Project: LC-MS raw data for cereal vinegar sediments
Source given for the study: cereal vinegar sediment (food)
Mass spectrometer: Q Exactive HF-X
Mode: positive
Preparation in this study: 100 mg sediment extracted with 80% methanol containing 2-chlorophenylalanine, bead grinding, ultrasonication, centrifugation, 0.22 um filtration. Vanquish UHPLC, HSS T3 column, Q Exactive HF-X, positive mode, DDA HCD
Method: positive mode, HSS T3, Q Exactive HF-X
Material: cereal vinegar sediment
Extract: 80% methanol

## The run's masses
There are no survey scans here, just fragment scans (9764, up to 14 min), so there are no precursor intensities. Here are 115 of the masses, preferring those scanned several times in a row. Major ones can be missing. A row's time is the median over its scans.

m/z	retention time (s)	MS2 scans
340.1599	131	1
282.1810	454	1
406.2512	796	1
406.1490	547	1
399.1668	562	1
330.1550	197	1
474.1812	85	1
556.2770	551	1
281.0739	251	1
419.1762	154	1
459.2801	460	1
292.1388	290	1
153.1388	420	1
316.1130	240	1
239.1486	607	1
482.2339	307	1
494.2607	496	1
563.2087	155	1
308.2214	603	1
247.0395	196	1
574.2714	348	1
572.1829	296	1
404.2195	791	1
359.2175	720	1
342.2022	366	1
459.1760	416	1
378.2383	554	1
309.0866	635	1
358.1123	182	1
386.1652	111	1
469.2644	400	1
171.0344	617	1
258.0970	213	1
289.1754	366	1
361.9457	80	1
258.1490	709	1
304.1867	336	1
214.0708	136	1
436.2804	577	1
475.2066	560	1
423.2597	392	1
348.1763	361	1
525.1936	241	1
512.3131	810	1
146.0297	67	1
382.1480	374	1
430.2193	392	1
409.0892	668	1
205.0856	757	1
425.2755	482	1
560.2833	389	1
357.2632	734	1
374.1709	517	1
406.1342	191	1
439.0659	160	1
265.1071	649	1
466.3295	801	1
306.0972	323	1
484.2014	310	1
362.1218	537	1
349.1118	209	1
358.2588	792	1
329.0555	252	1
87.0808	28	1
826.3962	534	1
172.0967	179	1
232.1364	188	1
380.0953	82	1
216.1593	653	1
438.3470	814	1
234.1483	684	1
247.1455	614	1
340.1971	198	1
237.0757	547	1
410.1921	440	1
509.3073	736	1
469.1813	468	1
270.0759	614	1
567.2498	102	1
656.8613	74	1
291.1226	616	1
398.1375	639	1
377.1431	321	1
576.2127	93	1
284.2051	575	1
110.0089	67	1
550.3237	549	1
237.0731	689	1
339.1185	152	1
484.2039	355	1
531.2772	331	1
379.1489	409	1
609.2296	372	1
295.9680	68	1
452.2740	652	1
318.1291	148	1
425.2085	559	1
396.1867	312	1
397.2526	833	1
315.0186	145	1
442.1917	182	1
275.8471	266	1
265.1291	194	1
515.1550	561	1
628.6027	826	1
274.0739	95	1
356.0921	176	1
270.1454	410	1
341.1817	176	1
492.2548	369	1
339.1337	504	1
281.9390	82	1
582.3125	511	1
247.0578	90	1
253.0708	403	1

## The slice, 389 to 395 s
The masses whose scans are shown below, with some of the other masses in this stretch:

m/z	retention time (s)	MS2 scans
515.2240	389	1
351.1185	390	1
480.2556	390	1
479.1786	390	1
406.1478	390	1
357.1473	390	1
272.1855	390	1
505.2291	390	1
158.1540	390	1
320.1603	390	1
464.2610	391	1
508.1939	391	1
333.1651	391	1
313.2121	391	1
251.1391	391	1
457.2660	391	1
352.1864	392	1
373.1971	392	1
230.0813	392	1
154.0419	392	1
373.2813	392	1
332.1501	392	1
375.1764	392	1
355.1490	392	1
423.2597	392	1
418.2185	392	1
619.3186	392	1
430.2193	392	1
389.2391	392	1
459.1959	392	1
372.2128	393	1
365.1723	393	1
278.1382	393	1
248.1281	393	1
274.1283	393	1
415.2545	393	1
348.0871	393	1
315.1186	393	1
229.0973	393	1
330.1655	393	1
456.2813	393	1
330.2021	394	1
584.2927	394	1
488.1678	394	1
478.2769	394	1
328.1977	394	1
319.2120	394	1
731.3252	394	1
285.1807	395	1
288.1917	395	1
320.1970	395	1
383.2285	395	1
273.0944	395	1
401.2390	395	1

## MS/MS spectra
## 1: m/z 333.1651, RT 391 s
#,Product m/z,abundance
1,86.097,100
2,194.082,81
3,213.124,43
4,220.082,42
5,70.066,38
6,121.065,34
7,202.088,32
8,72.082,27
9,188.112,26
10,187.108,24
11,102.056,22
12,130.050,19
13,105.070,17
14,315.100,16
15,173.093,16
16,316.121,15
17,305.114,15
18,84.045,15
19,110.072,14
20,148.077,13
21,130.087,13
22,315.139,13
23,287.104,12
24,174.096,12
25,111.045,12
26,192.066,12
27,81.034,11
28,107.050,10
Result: Ion formula probably C14H25N2O7+. Another ion of the same compound would help confirm this.
Annotated peaks:
  m/z 70.066 C4H8N+
  m/z 72.082 C4H10N+
  m/z 81.034 C5H5O+
  m/z 84.045 C4H6NO+
  m/z 86.097 C5H12N+
  m/z 102.056 C4H8NO2+
  m/z 105.070 C8H9+
  m/z 107.050 C7H7O+
  m/z 111.045 C6H7O2+
  m/z 121.065 C8H9O+
  m/z 130.050 C5H8NO3+
  m/z 130.087 C6H12NO2+
  m/z 148.077 C9H10NO+
  m/z 173.093 C7H13N2O3+
  m/z 187.108 C8H15N2O3+
  m/z 202.088 C12H12NO2+
  m/z 213.124 C10H17N2O3+
  m/z 220.082 C8H14NO6+

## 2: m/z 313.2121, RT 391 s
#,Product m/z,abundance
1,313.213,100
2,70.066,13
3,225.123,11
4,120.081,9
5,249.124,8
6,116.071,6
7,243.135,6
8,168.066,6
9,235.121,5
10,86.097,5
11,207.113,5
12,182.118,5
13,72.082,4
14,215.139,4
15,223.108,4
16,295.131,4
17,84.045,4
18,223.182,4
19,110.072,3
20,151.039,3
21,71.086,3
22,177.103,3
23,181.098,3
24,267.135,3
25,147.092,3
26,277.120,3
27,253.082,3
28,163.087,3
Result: Fragments with one fitting formula: 168.066 C8H10NO3+, 120.081 C8H10N+, 116.071 C5H10NO2+, 110.072 C5H8N3+, 86.097 C5H12N+, 84.045 C4H6NO+, 72.082 C4H10N+, 70.066 C4H8N+. Commonly read as 120.081 (phenylalanine immonium), 110.072 (histidine immonium), 86.097 (leucine or isoleucine immonium), though other structures fit. Formula: undetermined. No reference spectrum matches.

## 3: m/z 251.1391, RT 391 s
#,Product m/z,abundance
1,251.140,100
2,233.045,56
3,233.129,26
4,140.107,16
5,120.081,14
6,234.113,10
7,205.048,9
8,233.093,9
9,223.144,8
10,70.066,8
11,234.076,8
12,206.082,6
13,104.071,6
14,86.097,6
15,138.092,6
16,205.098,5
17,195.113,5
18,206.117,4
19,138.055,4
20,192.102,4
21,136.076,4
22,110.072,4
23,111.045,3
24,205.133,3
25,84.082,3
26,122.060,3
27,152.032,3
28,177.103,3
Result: Ion formula probably C13H19N2O3+.
Annotated peaks:
  m/z 70.066 C4H8N+
  m/z 84.082 C5H10N+
  m/z 86.097 C5H12N+
  m/z 104.071 C4H10NO2+
  m/z 111.045 C6H7O2+
  m/z 120.081 C8H10N+
  m/z 122.060 C7H8NO+
  m/z 136.076 C8H10NO+
  m/z 138.055 C7H8NO2+
  m/z 138.092 C8H12NO+
  m/z 140.107 C8H14NO+
  m/z 177.103 C10H13N2O+ loss of C3H6O2
  m/z 192.102 C11H14NO2+ loss of C2H5NO
  m/z 195.113 C10H15N2O2+ loss of C3H4O
  m/z 205.098 C11H13N2O2+ loss of C2H6O
  m/z 206.082 C11H12NO3+ loss of C2H7N
  m/z 223.144 C12H19N2O2+ loss of CO
  m/z 233.129 C13H17N2O2+ loss of H2O
  m/z 234.113 C13H16NO3+ loss of NH3
  m/z 251.140 C13H19N2O3+ (precursor)

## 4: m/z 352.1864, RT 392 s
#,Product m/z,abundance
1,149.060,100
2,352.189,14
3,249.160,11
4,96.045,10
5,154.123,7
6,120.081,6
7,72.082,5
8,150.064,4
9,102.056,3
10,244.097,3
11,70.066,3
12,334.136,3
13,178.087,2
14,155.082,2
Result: Ion formula probably C17H26N3O5+.
Annotated peaks:
  m/z 72.082 C4H10N+
  m/z 96.045 C5H6NO+
  m/z 120.081 C8H10N+
  m/z 149.060 C9H9O2+
  m/z 154.123 C9H16NO+
  m/z 249.160 C14H21N2O2+
  m/z 352.189 C17H26N3O5+ (precursor)

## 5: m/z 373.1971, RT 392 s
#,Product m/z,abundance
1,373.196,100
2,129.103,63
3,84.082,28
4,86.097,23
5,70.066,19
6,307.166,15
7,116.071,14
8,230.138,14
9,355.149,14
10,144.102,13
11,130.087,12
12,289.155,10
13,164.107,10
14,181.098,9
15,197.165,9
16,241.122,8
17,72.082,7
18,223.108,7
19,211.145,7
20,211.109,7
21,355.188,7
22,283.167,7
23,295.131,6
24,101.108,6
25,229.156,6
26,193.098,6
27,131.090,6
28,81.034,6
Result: Precursor loses H2O to 355.188, C6H10O5 to 211.145, C6H8O6 to 197.165. Candidate ion formulas, none certain: C17H29N2O7+, score 0.89. The first would be C17H28N2O7 as [M+H]+. If C17H29N2O7+: assigned product ions: 355.188 C17H27N2O6+, 307.166 C16H23N2O4+, 295.131 C14H19N2O5+, 289.155 C16H21N2O3+, 283.167 C14H23N2O4+, 229.156 C11H21N2O3+, 223.108 C11H15N2O3+, 211.145 C11H19N2O2+, 211.109 C10H15N2O3+, 197.165 C11H21N2O+, 193.098 C10H13N2O2+, 181.098 C9H13N2O2+, 164.107 C10H14NO+, 144.102 C7H14NO2+, 130.087 C6H12NO2+, 129.103 C6H13N2O+, 116.071 C5H10NO2+, 101.108 C5H13N2+, 86.097 C5H12N+, 84.082 C5H10N+, 81.034 C5H5O+, 72.082 C4H10N+, 70.066 C4H8N+. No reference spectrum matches.

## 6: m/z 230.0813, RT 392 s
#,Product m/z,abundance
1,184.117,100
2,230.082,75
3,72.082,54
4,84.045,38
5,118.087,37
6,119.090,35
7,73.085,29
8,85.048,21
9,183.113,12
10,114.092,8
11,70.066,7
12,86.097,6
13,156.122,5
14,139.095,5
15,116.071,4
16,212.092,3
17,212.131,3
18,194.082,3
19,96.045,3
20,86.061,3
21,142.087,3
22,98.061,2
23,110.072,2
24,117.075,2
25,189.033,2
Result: Ion formula probably C13H12NO3+. Another ion of the same compound would help confirm this.

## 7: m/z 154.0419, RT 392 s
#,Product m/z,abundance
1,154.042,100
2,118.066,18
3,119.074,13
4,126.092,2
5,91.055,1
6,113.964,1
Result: Ion formula C8H9ClN+; adduct and structure open.
Possible structures for C8H8ClN [M+H]+ (probability):
  5-chloro-2,3-dihydro-1H-indole, Clc1ccc2c(c1)CCN2 (0.12)
  4-chloro-2,3-dihydro-1H-indole, Clc1cccc2c1CCN2 (0.08)
  7-chloro-2,3-dihydro-1H-indole, Clc1cccc2c1NCC2 (0.07)
  6-chloro-2,3-dihydro-1H-indole, Clc1ccc2c(c1)NCC2 (0.03)
  something else (0.70)
Annotated peaks:
  m/z 91.055 C7H7+ loss of CH2ClN
  m/z 118.066 C8H8N+ loss of HCl
  m/z 119.074 C8H9N+•
  m/z 154.042 C8H9ClN+ (precursor)

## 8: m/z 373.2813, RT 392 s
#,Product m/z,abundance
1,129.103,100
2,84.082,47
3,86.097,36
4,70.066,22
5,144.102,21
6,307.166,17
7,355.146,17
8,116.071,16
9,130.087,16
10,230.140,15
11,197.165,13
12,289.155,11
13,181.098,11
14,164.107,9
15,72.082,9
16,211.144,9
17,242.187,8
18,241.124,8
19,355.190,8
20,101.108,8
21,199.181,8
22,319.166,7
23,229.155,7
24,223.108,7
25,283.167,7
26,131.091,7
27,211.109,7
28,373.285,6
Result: Tentatively Leu-Lys-Leu, CC(C)CC(N)C(=O)NC(CCCCN)C(=O)NC(CC(C)C)C(=O)O or a related isomer (C18H36N4O4, [M+H]+).
Annotated peaks:
  m/z 70.066 C4H8N+
  m/z 72.082 C4H10N+
  m/z 84.082 C5H10N+
  m/z 86.097 C5H12N+
  m/z 101.108 C5H13N2+
  m/z 116.071 C5H10NO2+
  m/z 129.103 C6H13N2O+
  m/z 130.087 C6H12NO2+
  m/z 144.102 C7H14NO2+
  m/z 164.107 C10H14NO+
  m/z 181.098 C9H13N2O2+
  m/z 197.165 C11H21N2O+
  m/z 199.181 C11H23N2O+
  m/z 211.144 C11H19N2O2+
  m/z 229.155 C11H21N2O3+
  m/z 230.140 C11H20NO4+
  m/z 242.187 C12H24N3O2+
  m/z 373.285 C18H37N4O4+ (precursor)

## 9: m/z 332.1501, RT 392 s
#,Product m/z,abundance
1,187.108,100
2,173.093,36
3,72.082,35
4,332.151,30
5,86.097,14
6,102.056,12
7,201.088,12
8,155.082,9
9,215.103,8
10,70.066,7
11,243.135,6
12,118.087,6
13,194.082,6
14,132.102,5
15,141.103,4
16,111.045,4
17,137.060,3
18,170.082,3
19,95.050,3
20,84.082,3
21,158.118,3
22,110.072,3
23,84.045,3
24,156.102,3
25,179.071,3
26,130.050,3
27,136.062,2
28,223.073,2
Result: Fragments with one fitting formula: 173.093 C7H13N2O3+, 155.082 C7H11N2O2+, 118.087 C5H12NO2+, 102.056 C4H8NO2+, 86.097 C5H12N+, 72.082 C4H10N+, 70.066 C4H8N+. Formula: undetermined. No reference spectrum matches.

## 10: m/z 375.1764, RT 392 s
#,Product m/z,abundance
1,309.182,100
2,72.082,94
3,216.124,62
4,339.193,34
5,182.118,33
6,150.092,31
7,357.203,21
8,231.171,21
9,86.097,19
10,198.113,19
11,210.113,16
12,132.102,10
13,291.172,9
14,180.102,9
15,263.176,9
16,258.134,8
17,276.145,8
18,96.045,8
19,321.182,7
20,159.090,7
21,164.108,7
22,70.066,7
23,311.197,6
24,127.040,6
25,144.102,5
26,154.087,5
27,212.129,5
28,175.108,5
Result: Ion formula probably C16H27N2O8+. Another ion of the same compound would help confirm this.
Annotated peaks:
  m/z 70.066 C4H8N+
  m/z 72.082 C4H10N+
  m/z 86.097 C5H12N+
  m/z 96.045 C5H6NO+
  m/z 127.040 C6H7O3+
  m/z 132.102 C6H14NO2+
  m/z 144.102 C7H14NO2+
  m/z 150.092 C9H12NO+
  m/z 154.087 C8H12NO2+
  m/z 164.108 C10H14NO+
  m/z 175.108 C7H15N2O3+
  m/z 180.102 C10H14NO2+
  m/z 182.118 C10H16NO2+
  m/z 198.113 C10H16NO3+
  m/z 210.113 C11H16NO3+
  m/z 212.129 C11H18NO3+
  m/z 216.124 C10H18NO4+
  m/z 231.171 C11H23N2O3+
  m/z 258.134 C12H20NO5+
  m/z 276.145 C12H22NO6+ loss of C4H5NO2

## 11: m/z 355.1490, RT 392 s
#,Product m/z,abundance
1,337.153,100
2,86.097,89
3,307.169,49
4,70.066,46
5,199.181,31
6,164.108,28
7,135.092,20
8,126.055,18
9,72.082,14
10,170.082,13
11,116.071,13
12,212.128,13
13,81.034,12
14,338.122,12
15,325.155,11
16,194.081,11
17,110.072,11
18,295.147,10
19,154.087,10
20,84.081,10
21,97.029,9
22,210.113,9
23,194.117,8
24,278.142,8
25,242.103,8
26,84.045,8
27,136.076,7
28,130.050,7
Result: Fragments with one fitting formula: 170.082 C8H12NO3+, 164.108 C10H14NO+, 154.087 C8H12NO2+, 136.076 C8H10NO+, 135.092 C8H11N2+, 130.050 C5H8NO3+, 126.055 C6H8NO2+, 116.071 C5H10NO2+, 110.072 C5H8N3+, 97.029 C5H5O2+, 86.097 C5H12N+, 84.081 C5H10N+, 84.045 C4H6NO+, 81.034 C5H5O+, 72.082 C4H10N+, 70.066 C4H8N+. Commonly read as 86.097 (leucine or isoleucine immonium), 70.066 (proline immonium), though other structures fit. Formula: undetermined. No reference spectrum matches.

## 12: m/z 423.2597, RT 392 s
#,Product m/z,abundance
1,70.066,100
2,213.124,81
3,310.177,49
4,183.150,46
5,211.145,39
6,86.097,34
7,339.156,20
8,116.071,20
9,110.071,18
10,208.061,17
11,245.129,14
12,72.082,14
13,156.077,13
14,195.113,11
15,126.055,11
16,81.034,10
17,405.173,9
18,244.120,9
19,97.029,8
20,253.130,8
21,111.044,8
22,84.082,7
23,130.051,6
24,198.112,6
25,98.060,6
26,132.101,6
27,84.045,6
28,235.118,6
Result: Ion C21H35N4O5+, likely [M+H]+ of C21H34N4O5; structure open.
Annotated peaks:
  m/z 70.066 C4H8N+
  m/z 72.082 C4H10N+
  m/z 81.034 C5H5O+
  m/z 84.045 C4H6NO+
  m/z 84.082 C5H10N+
  m/z 86.097 C5H12N+
  m/z 97.029 C5H5O2+
  m/z 98.060 C5H8NO+
  m/z 110.071 C5H8N3+
  m/z 111.044 C6H7O2+
  m/z 116.071 C5H10NO2+
  m/z 126.055 C6H8NO2+
  m/z 130.051 C5H8NO3+
  m/z 156.077 C6H10N3O2+
  m/z 183.150 C10H19N2O+
  m/z 195.113 C10H15N2O2+
  m/z 208.061 C10H10NO4+
  m/z 211.145 C11H19N2O2+
  m/z 213.124 C10H17N2O3+
  m/z 244.120 C11H18NO5+
  m/z 245.129 C14H17N2O2+
  m/z 253.130 C11H17N4O3+
  m/z 310.177 C15H24N3O4+

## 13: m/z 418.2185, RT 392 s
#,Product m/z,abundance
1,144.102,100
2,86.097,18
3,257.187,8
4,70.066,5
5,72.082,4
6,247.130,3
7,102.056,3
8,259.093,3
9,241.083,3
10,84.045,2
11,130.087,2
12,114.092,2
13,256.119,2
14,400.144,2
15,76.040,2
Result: Ion C18H32N3O8+, likely [M+H]+ of C18H31N3O8; structure open.
Annotated peaks:
  m/z 70.066 C4H8N+
  m/z 86.097 C5H12N+
  m/z 144.102 C7H14NO2+
  m/z 257.187 C13H25N2O3+

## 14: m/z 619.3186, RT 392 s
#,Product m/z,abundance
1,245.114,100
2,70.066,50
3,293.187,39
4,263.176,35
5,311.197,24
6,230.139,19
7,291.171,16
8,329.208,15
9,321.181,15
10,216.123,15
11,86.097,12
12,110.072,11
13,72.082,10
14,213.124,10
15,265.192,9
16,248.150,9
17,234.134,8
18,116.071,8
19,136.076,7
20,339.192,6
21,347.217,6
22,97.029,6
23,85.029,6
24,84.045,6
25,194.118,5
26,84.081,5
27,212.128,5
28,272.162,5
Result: Fragments with one fitting formula: 136.076 C8H10NO+, 116.071 C5H10NO2+, 110.072 C5H8N3+, 97.029 C5H5O2+, 86.097 C5H12N+, 85.029 C4H5O2+, 84.045 C4H6NO+, 72.082 C4H10N+, 70.066 C4H8N+. Commonly read as 70.066 (proline immonium), though other structures fit. Formula: undetermined. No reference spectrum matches.

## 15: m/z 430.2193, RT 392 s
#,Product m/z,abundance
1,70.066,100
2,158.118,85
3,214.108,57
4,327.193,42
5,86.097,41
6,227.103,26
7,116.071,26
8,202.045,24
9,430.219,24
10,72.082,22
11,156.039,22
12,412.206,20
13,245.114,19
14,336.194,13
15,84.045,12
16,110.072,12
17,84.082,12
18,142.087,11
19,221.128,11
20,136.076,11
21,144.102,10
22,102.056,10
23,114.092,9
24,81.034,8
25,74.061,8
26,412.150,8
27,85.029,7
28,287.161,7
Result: Ion C19H32N3O8+, likely [M+H]+ of C19H31N3O8; structure open. Class: Carboxylic acids and derivatives.
Annotated peaks:
  m/z 70.066 C4H8N+
  m/z 72.082 C4H10N+
  m/z 74.061 C3H8NO+
  m/z 81.034 C5H5O+
  m/z 84.045 C4H6NO+
  m/z 84.082 C5H10N+
  m/z 85.029 C4H5O2+
  m/z 86.097 C5H12N+
  m/z 102.056 C4H8NO2+
  m/z 110.072 C5H8N3+
  m/z 114.092 C6H12NO+
  m/z 116.071 C5H10NO2+
  m/z 136.076 C8H10NO+
  m/z 142.087 C7H12NO2+
  m/z 144.102 C7H14NO2+
  m/z 158.118 C8H16NO2+
  m/z 214.108 C10H16NO4+
  m/z 227.103 C10H15N2O4+
  m/z 245.114 C10H17N2O5+
  m/z 287.161 C13H23N2O5+
  m/z 327.193 C16H27N2O5+
  m/z 336.194 C17H26N3O4+ loss of C2H6O4
  m/z 430.219 C19H32N3O8+ (precursor)

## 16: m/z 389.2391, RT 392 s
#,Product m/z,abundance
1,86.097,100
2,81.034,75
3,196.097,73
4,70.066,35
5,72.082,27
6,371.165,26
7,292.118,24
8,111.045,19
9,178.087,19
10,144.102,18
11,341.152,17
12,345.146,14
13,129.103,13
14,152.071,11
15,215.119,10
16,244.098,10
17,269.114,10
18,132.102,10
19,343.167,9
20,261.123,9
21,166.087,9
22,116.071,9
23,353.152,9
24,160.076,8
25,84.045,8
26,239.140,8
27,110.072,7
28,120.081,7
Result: Ion formula C17H33N4O6+; adduct and structure open. Another ion of the same compound would help confirm this.
Annotated peaks:
  m/z 70.066 C4H8N+
  m/z 72.082 C4H10N+
  m/z 81.034 C5H5O+
  m/z 84.045 C4H6NO+
  m/z 86.097 C5H12N+
  m/z 110.072 C5H8N3+
  m/z 111.045 C6H7O2+
  m/z 116.071 C5H10NO2+
  m/z 120.081 C8H10N+
  m/z 129.103 C6H13N2O+
  m/z 132.102 C6H14NO2+
  m/z 144.102 C7H14NO2+
  m/z 152.071 C8H10NO2+
  m/z 160.076 C10H10NO+
  m/z 166.087 C9H12NO2+
  m/z 178.087 C10H12NO2+
  m/z 196.097 C10H14NO3+
  m/z 239.140 C12H19N2O3+

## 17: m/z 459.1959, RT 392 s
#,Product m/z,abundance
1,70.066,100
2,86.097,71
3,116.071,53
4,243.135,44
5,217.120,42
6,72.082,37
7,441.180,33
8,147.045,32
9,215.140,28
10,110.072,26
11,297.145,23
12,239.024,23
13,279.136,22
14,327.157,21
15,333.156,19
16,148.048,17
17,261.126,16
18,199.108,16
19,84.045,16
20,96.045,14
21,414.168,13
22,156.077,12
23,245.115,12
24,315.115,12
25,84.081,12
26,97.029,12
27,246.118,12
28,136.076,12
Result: Precursor loses C6H10O5 to 297.145. Fragments with one fitting formula: 156.077 C6H10N3O2+, 136.076 C8H10NO+, 116.071 C5H10NO2+, 110.072 C5H8N3+, 97.029 C5H5O2+, 96.045 C5H6NO+, 86.097 C5H12N+, 84.081 C5H10N+, 72.082 C4H10N+, 70.066 C4H8N+. Commonly read as 110.072 (histidine immonium), 86.097 (leucine or isoleucine immonium), 70.066 (proline immonium), though other structures fit. Formula: undetermined. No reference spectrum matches.

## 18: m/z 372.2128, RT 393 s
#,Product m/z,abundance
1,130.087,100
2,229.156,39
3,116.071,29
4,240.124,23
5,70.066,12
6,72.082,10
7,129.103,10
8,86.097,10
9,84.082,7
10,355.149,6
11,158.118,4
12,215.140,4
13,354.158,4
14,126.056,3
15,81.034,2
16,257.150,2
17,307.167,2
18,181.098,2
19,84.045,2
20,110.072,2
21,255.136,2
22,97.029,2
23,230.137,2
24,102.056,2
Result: Ion C17H30N3O6+, likely [M+H]+ of C17H29N3O6; structure open.
Annotated peaks:
  m/z 70.066 C4H8N+
  m/z 72.082 C4H10N+
  m/z 84.082 C5H10N+
  m/z 86.097 C5H12N+
  m/z 116.071 C5H10NO2+
  m/z 129.103 C6H13N2O+
  m/z 130.087 C6H12NO2+
  m/z 158.118 C8H16NO2+
  m/z 215.140 C10H19N2O3+
  m/z 229.156 C11H21N2O3+
  m/z 240.124 C12H18NO4+

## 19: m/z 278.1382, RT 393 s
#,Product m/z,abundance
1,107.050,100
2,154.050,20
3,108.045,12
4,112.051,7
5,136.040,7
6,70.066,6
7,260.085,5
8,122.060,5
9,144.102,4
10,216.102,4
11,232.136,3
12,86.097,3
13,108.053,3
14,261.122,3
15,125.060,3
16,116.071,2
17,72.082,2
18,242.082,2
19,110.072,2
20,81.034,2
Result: Ion C15H20NO4+, likely [M+H]+ of C15H19NO4; structure open.
Possible structures for C15H19NO4 [M+H]+ (probability):
  O=C(Cc1ccc(O)cc1)NC1(C(=O)O)CCCCC1 (0.06)
  CCCC=CC(=O)NC(Cc1ccc(O)cc1)C(=O)O (in silico) (0.05)
  something else (0.89)
Annotated peaks:
  m/z 70.066 C4H8N+
  m/z 107.050 C7H7O+
  m/z 108.045 C6H6NO+
  m/z 122.060 C7H8NO+
  m/z 136.040 C7H6NO2+
  m/z 144.102 C7H14NO2+
  m/z 154.050 C7H8NO3+

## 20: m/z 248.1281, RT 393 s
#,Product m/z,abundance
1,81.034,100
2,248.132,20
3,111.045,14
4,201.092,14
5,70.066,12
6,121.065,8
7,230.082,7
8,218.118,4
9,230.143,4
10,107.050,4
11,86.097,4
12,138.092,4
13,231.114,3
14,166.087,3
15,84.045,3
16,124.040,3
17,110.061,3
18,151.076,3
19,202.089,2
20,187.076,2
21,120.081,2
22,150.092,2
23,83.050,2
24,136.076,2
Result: Ion formula C14H18NO3+; adduct and structure open.
Annotated peaks:
  m/z 70.066 C4H8N+
  m/z 81.034 C5H5O+
  m/z 107.050 C7H7O+
  m/z 111.045 C6H7O2+
  m/z 121.065 C8H9O+
  m/z 201.092 C13H13O2+ loss of CH5NO
  m/z 218.118 C13H16NO2+ loss of CH2O
  m/z 248.132 C14H18NO3+ (precursor)

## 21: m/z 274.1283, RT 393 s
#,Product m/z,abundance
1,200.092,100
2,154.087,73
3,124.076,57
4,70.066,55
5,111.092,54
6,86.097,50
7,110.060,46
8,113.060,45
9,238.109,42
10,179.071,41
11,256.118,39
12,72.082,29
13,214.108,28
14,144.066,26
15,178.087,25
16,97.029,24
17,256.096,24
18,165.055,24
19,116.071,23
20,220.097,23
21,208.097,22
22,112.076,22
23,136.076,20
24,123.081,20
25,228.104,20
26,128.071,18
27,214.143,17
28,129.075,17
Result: Ion formula C12H20NO6+; adduct and structure open.
Annotated peaks:
  m/z 70.066 C4H8N+
  m/z 72.082 C4H10N+
  m/z 86.097 C5H12N+
  m/z 97.029 C5H5O2+
  m/z 110.060 C6H8NO+
  m/z 112.076 C6H10NO+
  m/z 113.060 C6H9O2+
  m/z 116.071 C5H10NO2+
  m/z 123.081 C8H11O+
  m/z 124.076 C7H10NO+
  m/z 128.071 C6H10NO2+
  m/z 136.076 C8H10NO+
  m/z 144.066 C6H10NO3+
  m/z 154.087 C8H12NO2+
  m/z 165.055 C9H9O3+
  m/z 178.087 C10H12NO2+
  m/z 179.071 C10H11O3+
  m/z 200.092 C9H14NO4+ loss of C3H6O2
  m/z 208.097 C11H14NO3+
  m/z 214.108 C10H16NO4+ loss of C2H4O2
  m/z 220.097 C12H14NO3+ loss of 3 H2O
  m/z 238.109 C12H16NO4+ loss of 2 H2O
  m/z 256.096 C12H16O6+•
  m/z 256.118 C12H18NO5+ loss of H2O

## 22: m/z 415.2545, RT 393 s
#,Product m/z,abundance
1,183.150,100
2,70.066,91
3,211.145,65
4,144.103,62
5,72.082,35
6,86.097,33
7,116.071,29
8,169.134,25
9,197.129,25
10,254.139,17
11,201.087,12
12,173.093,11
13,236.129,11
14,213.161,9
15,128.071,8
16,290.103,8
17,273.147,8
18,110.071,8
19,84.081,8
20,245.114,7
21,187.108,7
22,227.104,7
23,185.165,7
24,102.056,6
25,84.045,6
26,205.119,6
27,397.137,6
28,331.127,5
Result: Ion C19H35N4O6+, likely [M+H]+ of C19H34N4O6; structure open. Class: Polypeptides.
Annotated peaks:
  m/z 70.066 C4H8N+
  m/z 72.082 C4H10N+
  m/z 84.045 C4H6NO+
  m/z 84.081 C5H10N+
  m/z 86.097 C5H12N+
  m/z 102.056 C4H8NO2+
  m/z 110.071 C5H8N3+
  m/z 116.071 C5H10NO2+
  m/z 128.071 C6H10NO2+
  m/z 144.103 C7H14NO2+
  m/z 169.134 C9H17N2O+
  m/z 173.093 C7H13N2O3+
  m/z 183.150 C10H19N2O+
  m/z 185.165 C10H21N2O+
  m/z 187.108 C8H15N2O3+
  m/z 197.129 C10H17N2O2+
  m/z 201.087 C8H13N2O4+
  m/z 205.119 C8H17N2O4+
  m/z 211.145 C11H19N2O2+
  m/z 213.161 C11H21N2O2+
  m/z 227.104 C10H15N2O4+
  m/z 236.129 C13H18NO3+
  m/z 245.114 C10H17N2O5+
  m/z 254.139 C11H18N4O3+•

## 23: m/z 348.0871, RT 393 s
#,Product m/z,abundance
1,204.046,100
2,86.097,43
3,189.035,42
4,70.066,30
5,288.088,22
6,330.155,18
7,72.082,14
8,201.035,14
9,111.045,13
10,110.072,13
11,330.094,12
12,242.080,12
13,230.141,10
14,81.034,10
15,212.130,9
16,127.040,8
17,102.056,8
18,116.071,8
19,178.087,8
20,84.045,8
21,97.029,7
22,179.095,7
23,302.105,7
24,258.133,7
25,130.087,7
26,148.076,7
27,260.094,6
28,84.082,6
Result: Fragments with one fitting formula: 130.087 C6H12NO2+, 127.040 C6H7O3+, 116.071 C5H10NO2+, 111.045 C6H7O2+, 110.072 C5H8N3+, 102.056 C4H8NO2+, 97.029 C5H5O2+, 86.097 C5H12N+, 84.082 C5H10N+, 84.045 C4H6NO+, 81.034 C5H5O+, 72.082 C4H10N+, 70.066 C4H8N+. Commonly read as 86.097 (leucine or isoleucine immonium), 70.066 (proline immonium), though other structures fit. Candidate ion formulas, none certain: C20H14NO5+, score 0.34. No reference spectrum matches.

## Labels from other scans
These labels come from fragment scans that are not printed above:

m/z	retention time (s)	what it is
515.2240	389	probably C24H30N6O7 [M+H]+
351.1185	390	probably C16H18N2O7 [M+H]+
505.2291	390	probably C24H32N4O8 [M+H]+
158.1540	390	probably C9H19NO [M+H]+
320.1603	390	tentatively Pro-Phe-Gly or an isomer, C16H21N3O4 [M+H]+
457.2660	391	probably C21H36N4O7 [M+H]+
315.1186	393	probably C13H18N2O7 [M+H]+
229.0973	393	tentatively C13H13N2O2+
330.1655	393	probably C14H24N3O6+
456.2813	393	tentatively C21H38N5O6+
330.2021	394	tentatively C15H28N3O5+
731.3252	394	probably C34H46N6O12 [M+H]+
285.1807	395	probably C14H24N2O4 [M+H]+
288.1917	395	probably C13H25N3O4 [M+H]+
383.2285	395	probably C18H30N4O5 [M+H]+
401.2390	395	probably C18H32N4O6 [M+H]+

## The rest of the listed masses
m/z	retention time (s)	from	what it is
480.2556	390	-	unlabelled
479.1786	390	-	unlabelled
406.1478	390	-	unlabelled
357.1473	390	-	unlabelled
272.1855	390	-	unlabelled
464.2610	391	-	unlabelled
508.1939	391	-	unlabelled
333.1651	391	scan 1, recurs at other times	tentatively C14H25N2O7+ (perhaps background, or a peak's tail)
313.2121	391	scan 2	unlabelled
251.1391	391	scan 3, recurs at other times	tentatively C13H19N2O3+ (perhaps background, or a peak's tail)
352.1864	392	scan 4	tentatively C17H26N3O5+
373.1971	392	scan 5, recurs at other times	unlabelled (perhaps background, or a peak's tail)
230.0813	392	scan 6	tentatively C13H12NO3+
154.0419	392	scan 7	C8H9ClN+
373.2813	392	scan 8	tentatively Leu-Lys-Leu or an isomer, C18H36N4O4 [M+H]+
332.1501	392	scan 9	unlabelled
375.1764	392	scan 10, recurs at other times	tentatively C16H27N2O8+ (perhaps background, or a peak's tail)
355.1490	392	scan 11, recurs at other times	unlabelled (perhaps background, or a peak's tail)
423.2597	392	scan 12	probably C21H34N4O5 [M+H]+
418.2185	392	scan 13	probably C18H31N3O8 [M+H]+
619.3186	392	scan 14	unlabelled
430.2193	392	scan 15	probably C19H31N3O8 [M+H]+
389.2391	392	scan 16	probably C17H33N4O6+
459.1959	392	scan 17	unlabelled
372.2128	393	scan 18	probably C17H29N3O6 [M+H]+
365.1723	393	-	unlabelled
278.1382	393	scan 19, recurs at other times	probably C15H19NO4 [M+H]+ (perhaps background, or a peak's tail)
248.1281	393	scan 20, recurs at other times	C14H18NO3+ (perhaps background, or a peak's tail)
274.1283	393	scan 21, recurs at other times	C12H20NO6+ (perhaps background, or a peak's tail)
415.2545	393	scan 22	probably C19H34N4O6 [M+H]+
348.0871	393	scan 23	unlabelled
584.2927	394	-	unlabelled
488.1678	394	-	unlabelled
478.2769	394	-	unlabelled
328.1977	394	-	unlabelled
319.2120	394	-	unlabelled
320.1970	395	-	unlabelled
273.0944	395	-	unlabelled